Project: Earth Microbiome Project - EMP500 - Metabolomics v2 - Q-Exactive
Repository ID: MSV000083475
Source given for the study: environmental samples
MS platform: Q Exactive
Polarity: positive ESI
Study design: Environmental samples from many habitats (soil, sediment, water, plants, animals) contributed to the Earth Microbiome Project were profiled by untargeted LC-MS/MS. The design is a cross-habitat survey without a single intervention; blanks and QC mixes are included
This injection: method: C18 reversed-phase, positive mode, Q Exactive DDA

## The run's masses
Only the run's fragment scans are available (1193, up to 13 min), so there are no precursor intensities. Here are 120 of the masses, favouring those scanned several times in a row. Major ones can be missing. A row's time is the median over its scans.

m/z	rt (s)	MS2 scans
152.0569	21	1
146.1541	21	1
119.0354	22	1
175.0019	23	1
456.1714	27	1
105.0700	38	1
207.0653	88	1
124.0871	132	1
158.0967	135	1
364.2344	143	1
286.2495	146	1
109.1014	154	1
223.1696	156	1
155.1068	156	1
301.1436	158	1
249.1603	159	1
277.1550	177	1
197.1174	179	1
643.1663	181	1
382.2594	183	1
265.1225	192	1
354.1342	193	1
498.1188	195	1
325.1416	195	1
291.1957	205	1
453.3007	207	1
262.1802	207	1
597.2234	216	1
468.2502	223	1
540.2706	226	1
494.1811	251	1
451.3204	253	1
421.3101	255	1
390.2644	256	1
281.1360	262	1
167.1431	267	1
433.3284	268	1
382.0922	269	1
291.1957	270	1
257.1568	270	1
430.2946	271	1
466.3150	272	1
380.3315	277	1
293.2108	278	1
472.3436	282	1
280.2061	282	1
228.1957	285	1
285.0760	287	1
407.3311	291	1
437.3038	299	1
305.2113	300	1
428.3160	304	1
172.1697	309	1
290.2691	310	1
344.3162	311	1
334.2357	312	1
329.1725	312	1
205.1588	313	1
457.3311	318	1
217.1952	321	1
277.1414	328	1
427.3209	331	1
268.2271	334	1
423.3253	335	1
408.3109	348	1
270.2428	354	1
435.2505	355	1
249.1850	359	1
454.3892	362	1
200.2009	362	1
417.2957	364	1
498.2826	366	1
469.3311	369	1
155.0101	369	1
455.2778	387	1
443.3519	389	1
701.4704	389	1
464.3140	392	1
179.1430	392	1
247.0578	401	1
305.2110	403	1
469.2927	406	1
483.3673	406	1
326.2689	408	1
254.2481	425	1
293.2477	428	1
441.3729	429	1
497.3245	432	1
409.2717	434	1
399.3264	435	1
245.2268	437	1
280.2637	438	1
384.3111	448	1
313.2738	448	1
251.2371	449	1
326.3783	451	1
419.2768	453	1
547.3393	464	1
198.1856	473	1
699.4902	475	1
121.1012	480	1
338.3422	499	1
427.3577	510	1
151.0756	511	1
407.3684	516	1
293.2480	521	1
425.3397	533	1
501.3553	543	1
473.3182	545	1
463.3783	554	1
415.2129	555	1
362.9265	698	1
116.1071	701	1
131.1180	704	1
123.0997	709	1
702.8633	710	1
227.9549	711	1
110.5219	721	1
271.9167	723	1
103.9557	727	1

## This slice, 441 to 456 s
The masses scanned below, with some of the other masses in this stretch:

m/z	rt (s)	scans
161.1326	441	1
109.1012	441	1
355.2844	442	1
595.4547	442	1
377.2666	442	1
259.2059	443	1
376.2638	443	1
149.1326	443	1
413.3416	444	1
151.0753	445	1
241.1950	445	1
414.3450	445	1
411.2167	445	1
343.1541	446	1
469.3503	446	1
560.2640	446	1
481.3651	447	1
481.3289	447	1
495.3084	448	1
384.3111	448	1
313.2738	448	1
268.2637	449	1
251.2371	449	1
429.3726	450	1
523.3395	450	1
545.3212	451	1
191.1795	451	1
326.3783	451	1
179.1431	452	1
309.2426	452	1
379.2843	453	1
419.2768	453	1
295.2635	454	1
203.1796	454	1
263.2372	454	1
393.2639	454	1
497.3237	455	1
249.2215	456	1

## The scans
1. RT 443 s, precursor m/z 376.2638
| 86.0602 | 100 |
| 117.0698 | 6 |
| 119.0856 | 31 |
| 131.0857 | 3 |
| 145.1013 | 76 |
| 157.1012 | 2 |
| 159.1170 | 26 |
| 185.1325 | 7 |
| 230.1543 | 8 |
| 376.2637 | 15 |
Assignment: Tentative composition C26H34NO+.
Peak assignments:
  86.0602: C4H8NO+
  117.0698: C9H9+
  119.0856: C9H11+
  145.1013: C11H13+
  159.1170: C12H15+
  185.1325: C14H17+
  230.1543: C15H20NO+
  376.2637: precursor

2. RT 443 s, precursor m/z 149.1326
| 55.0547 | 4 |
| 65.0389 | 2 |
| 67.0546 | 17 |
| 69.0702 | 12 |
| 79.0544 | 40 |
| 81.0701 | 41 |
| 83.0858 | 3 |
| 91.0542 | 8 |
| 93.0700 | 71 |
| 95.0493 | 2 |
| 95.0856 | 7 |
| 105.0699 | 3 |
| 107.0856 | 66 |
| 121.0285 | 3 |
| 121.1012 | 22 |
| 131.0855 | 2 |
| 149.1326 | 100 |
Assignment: The ion is C11H17+.
Peak assignments:
  55.0547: C4H7+ (C7H10 lost)
  67.0546: C5H7+ (C6H10 lost)
  69.0702: C5H9+ (C6H8 lost)
  79.0544: C6H7+ (C5H10 lost)
  81.0701: C6H9+ (C5H8 lost)
  83.0858: C6H11+ (C5H6 lost)
  91.0542: C7H7+ (C4H10 lost)
  93.0700: C7H9+ (C4H8 lost)
  95.0856: C7H11+ (C4H6 lost)
  105.0699: C8H9+ (C3H8 lost)
  107.0856: C8H11+ (C3H6 lost)
  149.1326: precursor

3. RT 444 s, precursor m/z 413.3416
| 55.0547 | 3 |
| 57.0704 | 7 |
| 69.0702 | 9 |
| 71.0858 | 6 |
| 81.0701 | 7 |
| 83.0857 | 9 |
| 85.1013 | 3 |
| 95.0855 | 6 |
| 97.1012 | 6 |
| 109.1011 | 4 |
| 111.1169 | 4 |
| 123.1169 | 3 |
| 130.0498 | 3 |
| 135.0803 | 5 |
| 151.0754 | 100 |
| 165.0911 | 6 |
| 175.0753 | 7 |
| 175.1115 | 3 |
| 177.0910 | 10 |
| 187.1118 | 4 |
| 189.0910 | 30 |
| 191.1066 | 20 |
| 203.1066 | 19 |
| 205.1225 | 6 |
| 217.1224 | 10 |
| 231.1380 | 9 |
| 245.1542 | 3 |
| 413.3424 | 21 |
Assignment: Tentative composition C28H45O2+. Likely class: Prenol lipids.
Peak assignments:
  57.0704: C4H9+
  69.0702: C5H9+
  71.0858: C5H11+
  81.0701: C6H9+
  83.0857: C6H11+
  95.0855: C7H11+
  97.1012: C7H13+
  109.1011: C8H13+
  135.0803: C9H11O+
  151.0754: C9H11O2+
  165.0911: C10H13O2+
  175.0753: C11H11O2+
  177.0910: C11H13O2+
  187.1118: C13H15O+
  189.0910: C12H13O2+
  191.1066: C12H15O2+
  203.1066: C13H15O2+
  205.1225: C13H17O2+
  217.1224: C14H17O2+
  231.1380: C15H19O2+
  413.3424: precursor

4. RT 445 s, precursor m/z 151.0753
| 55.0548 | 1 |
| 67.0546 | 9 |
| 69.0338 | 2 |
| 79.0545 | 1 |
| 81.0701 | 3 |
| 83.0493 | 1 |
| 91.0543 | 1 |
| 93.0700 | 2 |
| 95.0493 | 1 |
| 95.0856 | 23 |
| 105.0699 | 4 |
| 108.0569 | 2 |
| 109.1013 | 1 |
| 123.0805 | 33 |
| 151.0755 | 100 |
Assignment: Level 3: related to the [M+H]+ ion of 4-Methylcatechol, Cc1ccc(O)c(O)c1, with +C2H2 (+26.0157 Da). Likely C9H10O2, observed as [M+H]+. Reads as C2H2 more (two carbons and a double bond). Treat the relationship as a lead only.
Peak assignments:
  55.0548: C4H7+ (C5H4O2 lost)
  67.0546: C5H7+ (C4H4O2 lost)
  69.0338: C4H5O+ (C5H6O lost)
  79.0545: C6H7+ (C3H4O2 lost)
  81.0701: C6H9+ (C3H2O2 lost)
  83.0493: C5H7O+ (C4H4O lost)
  93.0700: C7H9+ (C2H2O2 lost)
  95.0493: C6H7O+ (C3H4O lost)
  95.0856: C7H11+ (C2O2 lost)
  105.0699: C8H9+ (CH2O2 lost)
  123.0805: C8H11O+ (CO lost)
  151.0755: precursor

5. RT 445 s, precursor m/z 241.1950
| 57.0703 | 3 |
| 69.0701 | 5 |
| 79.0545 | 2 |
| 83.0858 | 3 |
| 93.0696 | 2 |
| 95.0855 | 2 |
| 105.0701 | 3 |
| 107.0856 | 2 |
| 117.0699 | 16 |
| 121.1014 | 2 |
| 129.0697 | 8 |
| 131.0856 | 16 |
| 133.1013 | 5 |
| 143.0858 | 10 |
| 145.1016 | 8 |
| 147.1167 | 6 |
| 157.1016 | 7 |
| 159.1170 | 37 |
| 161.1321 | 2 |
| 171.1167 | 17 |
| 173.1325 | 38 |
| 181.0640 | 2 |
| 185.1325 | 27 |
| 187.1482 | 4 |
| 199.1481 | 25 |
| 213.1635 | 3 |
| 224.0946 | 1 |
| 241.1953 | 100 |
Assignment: The ion is C18H25+.
Peak assignments:
  57.0703: C4H9+
  69.0701: C5H9+
  79.0545: C6H7+
  83.0858: C6H11+
  93.0696: C7H9+
  95.0855: C7H11+
  105.0701: C8H9+
  107.0856: C8H11+
  117.0699: C9H9+
  129.0697: C10H9+
  131.0856: C10H11+
  143.0858: C11H11+ (C7H14 lost)
  145.1016: C11H13+ (C7H12 lost)
  147.1167: C11H15+ (C7H10 lost)
  157.1016: C12H13+ (C6H12 lost)
  159.1170: C12H15+ (C6H10 lost)
  161.1321: C12H17+ (C6H8 lost)
  171.1167: C13H15+ (C5H10 lost)
  173.1325: C13H17+ (C5H8 lost)
  185.1325: C14H17+ (C4H8 lost)
  187.1482: C14H19+ (C4H6 lost)
  199.1481: C15H19+ (C3H6 lost)
  213.1635: C16H21+ (C2H4 lost)
  241.1953: precursor

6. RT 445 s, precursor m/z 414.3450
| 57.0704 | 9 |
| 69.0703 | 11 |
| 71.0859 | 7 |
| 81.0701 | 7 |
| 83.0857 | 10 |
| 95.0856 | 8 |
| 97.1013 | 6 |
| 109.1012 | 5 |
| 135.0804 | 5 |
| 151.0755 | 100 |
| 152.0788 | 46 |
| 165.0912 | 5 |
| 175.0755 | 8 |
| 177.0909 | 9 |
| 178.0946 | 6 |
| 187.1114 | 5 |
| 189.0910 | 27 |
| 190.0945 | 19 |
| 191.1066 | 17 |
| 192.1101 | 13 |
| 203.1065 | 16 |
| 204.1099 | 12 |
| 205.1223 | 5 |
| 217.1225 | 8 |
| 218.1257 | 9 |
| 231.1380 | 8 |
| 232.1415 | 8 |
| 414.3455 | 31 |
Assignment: Likely formula C28H44O2 ([M+H]+, ion C28H45O2+). Likely class: Prenol lipids. The selected precursor is its M+1 isotope peak.

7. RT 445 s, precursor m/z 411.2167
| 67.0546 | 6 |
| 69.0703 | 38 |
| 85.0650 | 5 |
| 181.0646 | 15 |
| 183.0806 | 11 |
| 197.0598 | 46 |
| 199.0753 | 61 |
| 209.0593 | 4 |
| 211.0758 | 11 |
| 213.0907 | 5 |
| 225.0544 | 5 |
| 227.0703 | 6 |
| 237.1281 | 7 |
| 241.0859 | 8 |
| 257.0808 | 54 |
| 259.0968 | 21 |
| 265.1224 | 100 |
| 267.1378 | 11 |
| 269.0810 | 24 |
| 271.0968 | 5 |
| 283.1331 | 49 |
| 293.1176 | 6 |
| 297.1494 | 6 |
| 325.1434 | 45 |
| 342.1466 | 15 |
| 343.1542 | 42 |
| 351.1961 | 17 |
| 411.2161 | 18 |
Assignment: Tentative composition C25H31O5+.
Peak assignments:
  67.0546: C5H7+
  69.0703: C5H9+
  85.0650: C5H9O+
  181.0646: C13H9O+
  183.0806: C13H11O+
  197.0598: C13H9O2+
  199.0753: C13H11O2+
  209.0593: C14H9O2+
  211.0758: C14H11O2+
  213.0907: C14H13O2+
  225.0544: C14H9O3+
  227.0703: C14H11O3+
  237.1281: C17H17O+
  241.0859: C15H13O3+
  257.0808: C15H13O4+
  259.0968: C15H15O4+
  265.1224: C18H17O2+
  267.1378: C18H19O2+
  269.0810: C16H13O4+
  271.0968: C16H15O4+
  283.1331: C18H19O3+
  293.1176: C19H17O3+
  297.1494: C19H21O3+
  325.1434: C20H21O4+ (C5H10O lost)
  342.1466: C20H22O5+•
  343.1542: C20H23O5+ (C5H8 lost)
  351.1961: C23H27O3+ (C2H4O2 lost)
  411.2161: precursor

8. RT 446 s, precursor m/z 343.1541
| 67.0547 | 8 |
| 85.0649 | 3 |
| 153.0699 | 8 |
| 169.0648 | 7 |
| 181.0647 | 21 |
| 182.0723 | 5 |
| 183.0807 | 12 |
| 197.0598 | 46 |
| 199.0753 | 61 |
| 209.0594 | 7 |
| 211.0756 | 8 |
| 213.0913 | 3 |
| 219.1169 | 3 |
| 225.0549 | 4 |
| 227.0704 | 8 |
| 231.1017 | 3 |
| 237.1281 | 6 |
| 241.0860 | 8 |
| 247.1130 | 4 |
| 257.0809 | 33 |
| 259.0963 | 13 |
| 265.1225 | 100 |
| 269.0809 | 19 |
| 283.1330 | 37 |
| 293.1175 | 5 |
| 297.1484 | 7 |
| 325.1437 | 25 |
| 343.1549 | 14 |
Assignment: The ion is C20H23O5+.
Peak assignments:
  67.0547: C5H7+
  153.0699: C12H9+
  169.0648: C12H9O+
  181.0647: C13H9O+
  183.0807: C13H11O+
  197.0598: C13H9O2+
  199.0753: C13H11O2+
  209.0594: C14H9O2+
  211.0756: C14H11O2+
  227.0704: C14H11O3+
  237.1281: C17H17O+
  241.0860: C15H13O3+
  257.0809: C15H13O4+ (C5H10O lost)
  259.0963: C15H15O4+ (C5H8O lost)
  265.1225: C18H17O2+ (C2H6O3 lost)
  269.0809: C16H13O4+ (C4H10O lost)
  283.1330: C18H19O3+ (C2H4O2 lost)
  293.1175: C19H17O3+
  297.1484: C19H21O3+ (CH2O2 lost)
  325.1437: C20H21O4+ (H2O lost)
  343.1549: precursor

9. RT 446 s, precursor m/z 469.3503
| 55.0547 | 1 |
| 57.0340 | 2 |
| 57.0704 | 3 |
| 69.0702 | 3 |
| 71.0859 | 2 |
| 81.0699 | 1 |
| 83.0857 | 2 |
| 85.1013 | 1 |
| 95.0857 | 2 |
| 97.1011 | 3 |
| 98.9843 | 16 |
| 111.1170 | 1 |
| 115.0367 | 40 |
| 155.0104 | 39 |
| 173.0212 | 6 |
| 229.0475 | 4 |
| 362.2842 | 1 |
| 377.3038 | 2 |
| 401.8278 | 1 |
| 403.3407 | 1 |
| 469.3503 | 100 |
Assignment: Small ions: 97.1011 C7H13+, 83.0857 C6H11+, 69.0702 C5H9+, 57.0704 C4H9+. Tentative formulas, best first: C25H50NaO6+ 0.11.

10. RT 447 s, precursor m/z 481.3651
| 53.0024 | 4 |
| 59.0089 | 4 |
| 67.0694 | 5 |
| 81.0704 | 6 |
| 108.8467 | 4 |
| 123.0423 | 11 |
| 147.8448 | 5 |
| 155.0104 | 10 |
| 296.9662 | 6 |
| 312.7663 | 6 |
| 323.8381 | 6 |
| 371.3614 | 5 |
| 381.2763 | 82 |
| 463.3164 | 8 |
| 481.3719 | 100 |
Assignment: Small ions: 81.0704 C6H9+. Tentative formulas, best first: C25H54O6P+ 0.40.

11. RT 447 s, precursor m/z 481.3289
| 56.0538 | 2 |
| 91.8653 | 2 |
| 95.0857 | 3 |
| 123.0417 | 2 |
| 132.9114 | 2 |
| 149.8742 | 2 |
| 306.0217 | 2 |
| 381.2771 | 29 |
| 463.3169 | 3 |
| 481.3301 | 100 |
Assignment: Tentative composition C29H46NaO4+. This ion alone may not settle the call.
Peak assignments:
  95.0857: C7H11+
  123.0417: C5H8NaO2+
  381.2771: C24H38NaO2+
  481.3301: precursor

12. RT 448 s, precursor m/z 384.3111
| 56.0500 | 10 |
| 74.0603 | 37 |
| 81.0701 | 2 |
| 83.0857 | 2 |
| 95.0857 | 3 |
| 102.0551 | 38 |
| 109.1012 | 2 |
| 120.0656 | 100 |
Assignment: [M+H]+ of FA 18:1 amide of threonine, C22H41NO4; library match, given at the level the spectrum supports. Ambiguous: FA 18:1 amide of homoserine fits too. Compound class: N-acyl amide.
Peak assignments:
  56.0500: C3H6N+
  74.0603: C3H8NO+
  81.0701: C6H9+
  83.0857: C6H11+
  95.0857: C7H11+
  102.0551: C4H8NO2+
  109.1012: C8H13+
  120.0656: C4H10NO3+

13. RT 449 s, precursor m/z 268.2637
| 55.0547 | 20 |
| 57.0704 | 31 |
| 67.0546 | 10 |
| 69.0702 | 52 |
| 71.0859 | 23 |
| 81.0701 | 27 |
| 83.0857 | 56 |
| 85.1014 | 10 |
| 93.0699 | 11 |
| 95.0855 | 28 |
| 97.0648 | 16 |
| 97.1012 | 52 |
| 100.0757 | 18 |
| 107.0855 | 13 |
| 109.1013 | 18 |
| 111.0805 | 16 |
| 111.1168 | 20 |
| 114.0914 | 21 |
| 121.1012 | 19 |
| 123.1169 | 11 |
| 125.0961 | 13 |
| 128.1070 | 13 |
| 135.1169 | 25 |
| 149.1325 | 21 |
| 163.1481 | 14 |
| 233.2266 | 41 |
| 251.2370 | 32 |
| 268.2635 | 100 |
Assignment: Level 3: related to FA 18:1 amide, with -CH2 (-14.0157 Da). That gives C17H33NO ([M+H]+). Reads as one CH2 fewer (demethylated form or lower homolog).
Peak assignments:
  55.0547: C4H7+
  57.0704: C4H9+
  67.0546: C5H7+
  69.0702: C5H9+
  71.0859: C5H11+
  81.0701: C6H9+
  83.0857: C6H11+
  85.1014: C6H13+
  93.0699: C7H9+
  95.0855: C7H11+
  97.0648: C6H9O+
  97.1012: C7H13+
  100.0757: C5H10NO+
  107.0855: C8H11+
  109.1013: C8H13+
  111.0805: C7H11O+
  111.1168: C8H15+
  114.0914: C6H12NO+
  123.1169: C9H15+
  125.0961: C8H13O+
  128.1070: C7H14NO+
  233.2266: C17H29+ (H2O + NH3 lost)
  251.2370: C17H31O+ (NH3 lost)
  268.2635: precursor

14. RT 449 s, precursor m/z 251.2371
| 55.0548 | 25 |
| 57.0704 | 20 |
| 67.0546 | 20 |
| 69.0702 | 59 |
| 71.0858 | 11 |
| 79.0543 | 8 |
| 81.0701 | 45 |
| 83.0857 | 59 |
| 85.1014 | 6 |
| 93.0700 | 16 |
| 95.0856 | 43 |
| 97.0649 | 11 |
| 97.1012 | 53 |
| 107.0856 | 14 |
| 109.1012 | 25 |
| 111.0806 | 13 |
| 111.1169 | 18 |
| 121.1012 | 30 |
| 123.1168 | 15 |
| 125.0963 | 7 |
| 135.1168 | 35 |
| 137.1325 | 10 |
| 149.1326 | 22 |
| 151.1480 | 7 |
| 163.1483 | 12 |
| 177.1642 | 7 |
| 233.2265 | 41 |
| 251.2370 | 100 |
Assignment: Elutes with scan 13, and together they fit one molecule, C17H33NO, as [M+H]+ there and [M+H-NH3]+ here. That would make the ion C17H31O+.
Peak assignments:
  55.0548: C4H7+
  57.0704: C4H9+
  67.0546: C5H7+
  69.0702: C5H9+
  71.0858: C5H11+
  79.0543: C6H7+
  81.0701: C6H9+
  83.0857: C6H11+
  85.1014: C6H13+
  93.0700: C7H9+
  95.0856: C7H11+
  97.0649: C6H9O+
  97.1012: C7H13+
  107.0856: C8H11+
  109.1012: C8H13+
  111.0806: C7H11O+
  111.1169: C8H15+
  123.1168: C9H15+
  125.0963: C8H13O+
  137.1325: C10H17+
  149.1326: C11H17+
  151.1480: C11H19+
  163.1483: C12H19+ (C5H12O lost)
  177.1642: C13H21+ (C4H10O lost)
  233.2265: C17H29+ (H2O lost)
  251.2370: precursor

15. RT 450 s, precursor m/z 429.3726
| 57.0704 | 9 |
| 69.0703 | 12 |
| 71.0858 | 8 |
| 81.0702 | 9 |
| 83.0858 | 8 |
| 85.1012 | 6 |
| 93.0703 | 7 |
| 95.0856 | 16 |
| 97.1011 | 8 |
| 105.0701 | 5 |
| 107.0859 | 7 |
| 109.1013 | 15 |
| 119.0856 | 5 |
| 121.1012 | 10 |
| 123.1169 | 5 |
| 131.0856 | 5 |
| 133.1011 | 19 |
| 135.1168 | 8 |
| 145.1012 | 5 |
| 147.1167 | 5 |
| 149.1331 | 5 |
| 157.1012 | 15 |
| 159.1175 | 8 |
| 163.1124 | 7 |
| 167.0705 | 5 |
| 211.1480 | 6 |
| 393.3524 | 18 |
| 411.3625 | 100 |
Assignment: Likely formula C29H48O2 ([M+H]+, ion C29H49O2+). Likely class: Steroids and steroid derivatives.
Peak assignments:
  57.0704: C4H9+
  69.0703: C5H9+
  71.0858: C5H11+
  81.0702: C6H9+
  83.0858: C6H11+
  85.1012: C6H13+
  93.0703: C7H9+
  95.0856: C7H11+
  97.1011: C7H13+
  105.0701: C8H9+
  107.0859: C8H11+
  109.1013: C8H13+
  119.0856: C9H11+
  123.1169: C9H15+
  131.0856: C10H11+
  145.1012: C11H13+
  147.1167: C11H15+
  149.1331: C11H17+
  157.1012: C12H13+
  159.1175: C12H15+
  163.1124: C11H15O+
  211.1480: C16H19+
  393.3524: C29H45+ (2 H2O lost)
  411.3625: C29H47O+ (H2O lost)
Candidates for C29H48O2 [M+H]+, with the chance of each:
  6alpha-hydroxystigmast-4-en-3-one, CCC(CCC(C)C1CCC2C3CC(O)C4=CC(=O)CCC4(C)C3CCC12C)C(C)C (9%)
  CCC(CCC(C)C1CCC2C3C(=O)C=C4CC(O)CCC4(C)C3CCC12C)C(C)C (8%)
  other (83%)

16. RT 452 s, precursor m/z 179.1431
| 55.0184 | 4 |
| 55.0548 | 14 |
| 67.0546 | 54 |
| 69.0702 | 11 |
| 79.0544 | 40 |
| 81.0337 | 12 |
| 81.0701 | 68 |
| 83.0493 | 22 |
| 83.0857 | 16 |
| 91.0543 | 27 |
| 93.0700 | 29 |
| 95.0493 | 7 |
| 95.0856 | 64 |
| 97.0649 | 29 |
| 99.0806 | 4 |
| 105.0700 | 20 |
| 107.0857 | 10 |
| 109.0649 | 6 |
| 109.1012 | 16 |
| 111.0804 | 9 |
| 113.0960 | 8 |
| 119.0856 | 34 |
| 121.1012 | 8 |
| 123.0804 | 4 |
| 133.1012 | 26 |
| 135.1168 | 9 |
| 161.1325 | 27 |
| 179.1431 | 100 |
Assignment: The ion is C12H19O+. Possibly formed in the source.
Peak assignments:
  55.0184: C3H3O+
  55.0548: C4H7+
  67.0546: C5H7+
  69.0702: C5H9+
  79.0544: C6H7+
  81.0337: C5H5O+ (C7H14 lost)
  81.0701: C6H9+ (C6H10O lost)
  83.0493: C5H7O+ (C7H12 lost)
  83.0857: C6H11+ (C6H8O lost)
  91.0543: C7H7+ (C5H12O lost)
  93.0700: C7H9+ (C5H10O lost)
  95.0493: C6H7O+ (C6H12 lost)
  95.0856: C7H11+ (C5H8O lost)
  97.0649: C6H9O+ (C6H10 lost)
  99.0806: C6H11O+ (C6H8 lost)
  105.0700: C8H9+ (C4H10O lost)
  107.0857: C8H11+ (C4H8O lost)
  109.0649: C7H9O+ (C5H10 lost)
  109.1012: C8H13+ (C4H6O lost)
  111.0804: C7H11O+ (C5H8 lost)
  113.0960: C7H13O+ (C5H6 lost)
  119.0856: C9H11+ (C3H8O lost)
  123.0804: C8H11O+ (C4H8 lost)
  161.1325: C12H17+ (H2O lost)
  179.1431: precursor

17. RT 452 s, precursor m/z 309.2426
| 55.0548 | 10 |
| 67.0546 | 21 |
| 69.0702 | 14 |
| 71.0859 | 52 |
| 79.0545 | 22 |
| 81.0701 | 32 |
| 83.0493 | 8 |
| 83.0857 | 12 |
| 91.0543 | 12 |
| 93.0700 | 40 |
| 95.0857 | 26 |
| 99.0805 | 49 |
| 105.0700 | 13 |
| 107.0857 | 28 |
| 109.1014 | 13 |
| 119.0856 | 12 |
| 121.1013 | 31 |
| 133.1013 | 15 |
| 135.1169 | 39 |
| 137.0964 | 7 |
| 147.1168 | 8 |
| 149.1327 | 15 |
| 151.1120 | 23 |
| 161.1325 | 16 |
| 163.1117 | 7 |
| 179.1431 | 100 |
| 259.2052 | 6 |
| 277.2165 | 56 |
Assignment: The ion is C19H33O3+. Likely class: Fatty Acyls.
Peak assignments:
  55.0548: C4H7+
  67.0546: C5H7+
  69.0702: C5H9+
  71.0859: C5H11+
  79.0545: C6H7+
  81.0701: C6H9+
  83.0493: C5H7O+
  83.0857: C6H11+
  91.0543: C7H7+
  93.0700: C7H9+
  95.0857: C7H11+
  99.0805: C6H11O+
  105.0700: C8H9+
  107.0857: C8H11+
  109.1014: C8H13+
  119.0856: C9H11+
  137.0964: C9H13O+
  147.1168: C11H15+
  149.1327: C11H17+
  151.1120: C10H15O+
  161.1325: C12H17+
  163.1117: C11H15O+
  179.1431: C12H19O+
  259.2052: C18H27O+
  277.2165: C18H29O2+ (CH4O lost)

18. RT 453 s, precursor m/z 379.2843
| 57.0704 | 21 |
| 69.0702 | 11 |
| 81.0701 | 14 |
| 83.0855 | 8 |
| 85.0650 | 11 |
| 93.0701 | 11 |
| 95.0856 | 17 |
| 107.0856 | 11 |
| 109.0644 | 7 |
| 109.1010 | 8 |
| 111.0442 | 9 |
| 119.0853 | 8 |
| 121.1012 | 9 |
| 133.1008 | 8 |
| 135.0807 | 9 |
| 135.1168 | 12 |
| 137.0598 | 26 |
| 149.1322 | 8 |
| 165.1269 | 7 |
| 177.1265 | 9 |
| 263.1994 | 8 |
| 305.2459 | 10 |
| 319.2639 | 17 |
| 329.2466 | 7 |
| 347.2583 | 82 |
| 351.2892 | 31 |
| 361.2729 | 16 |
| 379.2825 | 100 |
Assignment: The ion is C23H39O4+.
Peak assignments:
  57.0704: C4H9+
  69.0702: C5H9+
  81.0701: C6H9+
  83.0855: C6H11+
  85.0650: C5H9O+
  93.0701: C7H9+
  95.0856: C7H11+
  107.0856: C8H11+
  109.0644: C7H9O+
  109.1010: C8H13+
  111.0442: C6H7O2+
  119.0853: C9H11+
  135.0807: C9H11O+
  137.0598: C8H9O2+
  149.1322: C11H17+
  165.1269: C11H17O+
  177.1265: C12H17O+
  319.2639: C21H35O2+ (C2H4O2 lost)
  347.2583: C22H35O3+ (CH4O lost)
  351.2892: C22H39O3+ (CO lost)
  361.2729: C23H37O3+ (H2O lost)
  379.2825: precursor

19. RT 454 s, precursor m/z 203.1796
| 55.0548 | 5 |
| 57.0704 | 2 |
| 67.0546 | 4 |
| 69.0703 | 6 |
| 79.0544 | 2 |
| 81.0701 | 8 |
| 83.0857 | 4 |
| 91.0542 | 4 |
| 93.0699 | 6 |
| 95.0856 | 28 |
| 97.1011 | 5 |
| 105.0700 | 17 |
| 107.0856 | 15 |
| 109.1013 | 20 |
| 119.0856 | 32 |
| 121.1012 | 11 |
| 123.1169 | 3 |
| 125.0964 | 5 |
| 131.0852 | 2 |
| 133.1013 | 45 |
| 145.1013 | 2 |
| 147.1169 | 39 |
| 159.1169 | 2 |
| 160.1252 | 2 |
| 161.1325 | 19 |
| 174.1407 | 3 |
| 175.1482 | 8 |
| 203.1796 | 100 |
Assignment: The ion is C15H23+.
Peak assignments:
  55.0548: C4H7+
  57.0704: C4H9+
  67.0546: C5H7+
  69.0703: C5H9+
  81.0701: C6H9+
  83.0857: C6H11+
  91.0542: C7H7+
  93.0699: C7H9+
  95.0856: C7H11+
  97.1011: C7H13+
  105.0700: C8H9+ (C7H14 lost)
  107.0856: C8H11+ (C7H12 lost)
  109.1013: C8H13+ (C7H10 lost)
  119.0856: C9H11+ (C6H12 lost)
  123.1169: C9H15+ (C6H8 lost)
  131.0852: C10H11+ (C5H12 lost)
  145.1013: C11H13+ (C4H10 lost)
  147.1169: C11H15+ (C4H8 lost)
  159.1169: C12H15+ (C3H8 lost)
  161.1325: C12H17+ (C3H6 lost)
  175.1482: C13H19+ (C2H4 lost)
  203.1796: precursor

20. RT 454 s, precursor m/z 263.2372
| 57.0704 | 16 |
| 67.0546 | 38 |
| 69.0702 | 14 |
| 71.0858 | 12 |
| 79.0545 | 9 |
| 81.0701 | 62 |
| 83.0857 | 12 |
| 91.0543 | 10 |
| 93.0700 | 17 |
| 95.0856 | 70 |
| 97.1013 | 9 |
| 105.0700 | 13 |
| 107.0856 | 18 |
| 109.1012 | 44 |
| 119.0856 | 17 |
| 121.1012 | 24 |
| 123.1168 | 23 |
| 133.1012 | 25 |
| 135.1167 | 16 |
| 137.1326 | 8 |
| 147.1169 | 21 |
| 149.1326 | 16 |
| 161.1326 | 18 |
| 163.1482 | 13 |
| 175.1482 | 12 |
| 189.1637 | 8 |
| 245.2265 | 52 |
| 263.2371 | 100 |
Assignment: The ion is C18H31O+. Likely class: Fatty Acyls.
Peak assignments:
  57.0704: C4H9+
  67.0546: C5H7+
  69.0702: C5H9+
  71.0858: C5H11+
  79.0545: C6H7+
  81.0701: C6H9+
  83.0857: C6H11+
  91.0543: C7H7+
  93.0700: C7H9+
  95.0856: C7H11+
  97.1013: C7H13+
  105.0700: C8H9+
  107.0856: C8H11+
  109.1012: C8H13+
  119.0856: C9H11+
  123.1168: C9H15+
  137.1326: C10H17+
  147.1169: C11H15+
  149.1326: C11H17+
  161.1326: C12H17+
  163.1482: C12H19+
  175.1482: C13H19+ (C5H12O lost)
  189.1637: C14H21+ (C4H10O lost)
  245.2265: C18H29+ (H2O lost)
  263.2371: precursor

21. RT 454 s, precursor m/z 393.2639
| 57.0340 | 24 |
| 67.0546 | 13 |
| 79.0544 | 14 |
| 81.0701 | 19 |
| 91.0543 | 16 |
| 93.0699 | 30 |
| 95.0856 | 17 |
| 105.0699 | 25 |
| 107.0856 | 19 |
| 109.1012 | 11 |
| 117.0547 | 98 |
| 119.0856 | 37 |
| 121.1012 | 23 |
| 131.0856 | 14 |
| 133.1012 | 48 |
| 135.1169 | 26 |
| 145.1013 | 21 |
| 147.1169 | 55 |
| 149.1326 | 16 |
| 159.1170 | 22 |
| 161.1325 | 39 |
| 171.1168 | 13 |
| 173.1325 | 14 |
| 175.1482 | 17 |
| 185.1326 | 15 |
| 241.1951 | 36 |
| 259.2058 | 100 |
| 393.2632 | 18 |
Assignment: The ion is C23H37O5+.
Peak assignments:
  57.0340: C3H5O+
  67.0546: C5H7+
  79.0544: C6H7+
  81.0701: C6H9+
  91.0543: C7H7+
  93.0699: C7H9+
  95.0856: C7H11+
  105.0699: C8H9+
  107.0856: C8H11+
  109.1012: C8H13+
  117.0547: C5H9O3+
  119.0856: C9H11+
  131.0856: C10H11+
  145.1013: C11H13+
  147.1169: C11H15+
  149.1326: C11H17+
  159.1170: C12H15+
  161.1325: C12H17+
  171.1168: C13H15+
  173.1325: C13H17+
  175.1482: C13H19+
  185.1326: C14H17+
  241.1951: C18H25+
  259.2058: C18H27O+
  393.2632: precursor

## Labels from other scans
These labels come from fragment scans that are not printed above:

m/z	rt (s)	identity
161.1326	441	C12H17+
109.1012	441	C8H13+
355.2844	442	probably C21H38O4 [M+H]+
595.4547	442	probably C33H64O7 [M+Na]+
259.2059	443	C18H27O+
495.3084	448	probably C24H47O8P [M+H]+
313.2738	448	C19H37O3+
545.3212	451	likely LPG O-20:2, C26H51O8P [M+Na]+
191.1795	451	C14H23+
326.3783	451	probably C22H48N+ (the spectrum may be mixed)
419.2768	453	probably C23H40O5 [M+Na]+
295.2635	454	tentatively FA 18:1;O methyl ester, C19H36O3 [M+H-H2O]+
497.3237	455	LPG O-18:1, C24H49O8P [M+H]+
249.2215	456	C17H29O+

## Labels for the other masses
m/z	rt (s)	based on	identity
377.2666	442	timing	probably [M+Na]+ of the molecule that gives 355.2844 (C21H38O4)
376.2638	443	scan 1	tentatively C26H34NO+
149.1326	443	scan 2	C11H17+
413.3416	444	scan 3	tentatively C28H45O2+
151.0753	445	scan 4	probably C9H10O2 [M+H]+
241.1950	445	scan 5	C18H25+
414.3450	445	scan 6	perhaps an isotope peak of C28H45O2+
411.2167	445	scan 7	tentatively C25H31O5+
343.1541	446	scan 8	C20H23O5+
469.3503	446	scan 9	unknown
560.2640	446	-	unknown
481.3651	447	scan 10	unknown
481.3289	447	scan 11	tentatively C29H46NaO4+
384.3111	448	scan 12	putatively FA 18:1 amide of threonine or an isomer, C22H41NO4 [M+H]+
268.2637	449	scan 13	probably C17H33NO [M+H]+
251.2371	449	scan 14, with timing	probably [M+H-NH3]+ of the molecule that gives 268.2637 (C17H33NO)
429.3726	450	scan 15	probably C29H48O2 [M+H]+
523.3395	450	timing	probably [M+H]+ of the molecule that gives 545.3212 (likely LPG O-20:2)
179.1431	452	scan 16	C12H19O+
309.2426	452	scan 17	C19H33O3+
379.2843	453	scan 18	C23H39O4+
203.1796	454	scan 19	C15H23+
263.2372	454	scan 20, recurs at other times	C18H31O+ (perhaps background, or a peak's tail)
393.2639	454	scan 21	C23H37O5+

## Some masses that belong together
- At 442 s, 2 masses probably come from one molecule, C21H38O4: 355.2844 [M+H]+ and 377.2666 [M+Na]+.
- At 449 s, 2 masses probably come from one molecule, C17H33NO: 268.2637 [M+H]+ and 251.2371 [M+H-NH3]+.
- At 451 s, 2 masses probably come from one molecule, likely LPG O-20:2 (C26H51O8P): 545.3212 [M+Na]+ and 523.3395 [M+H]+.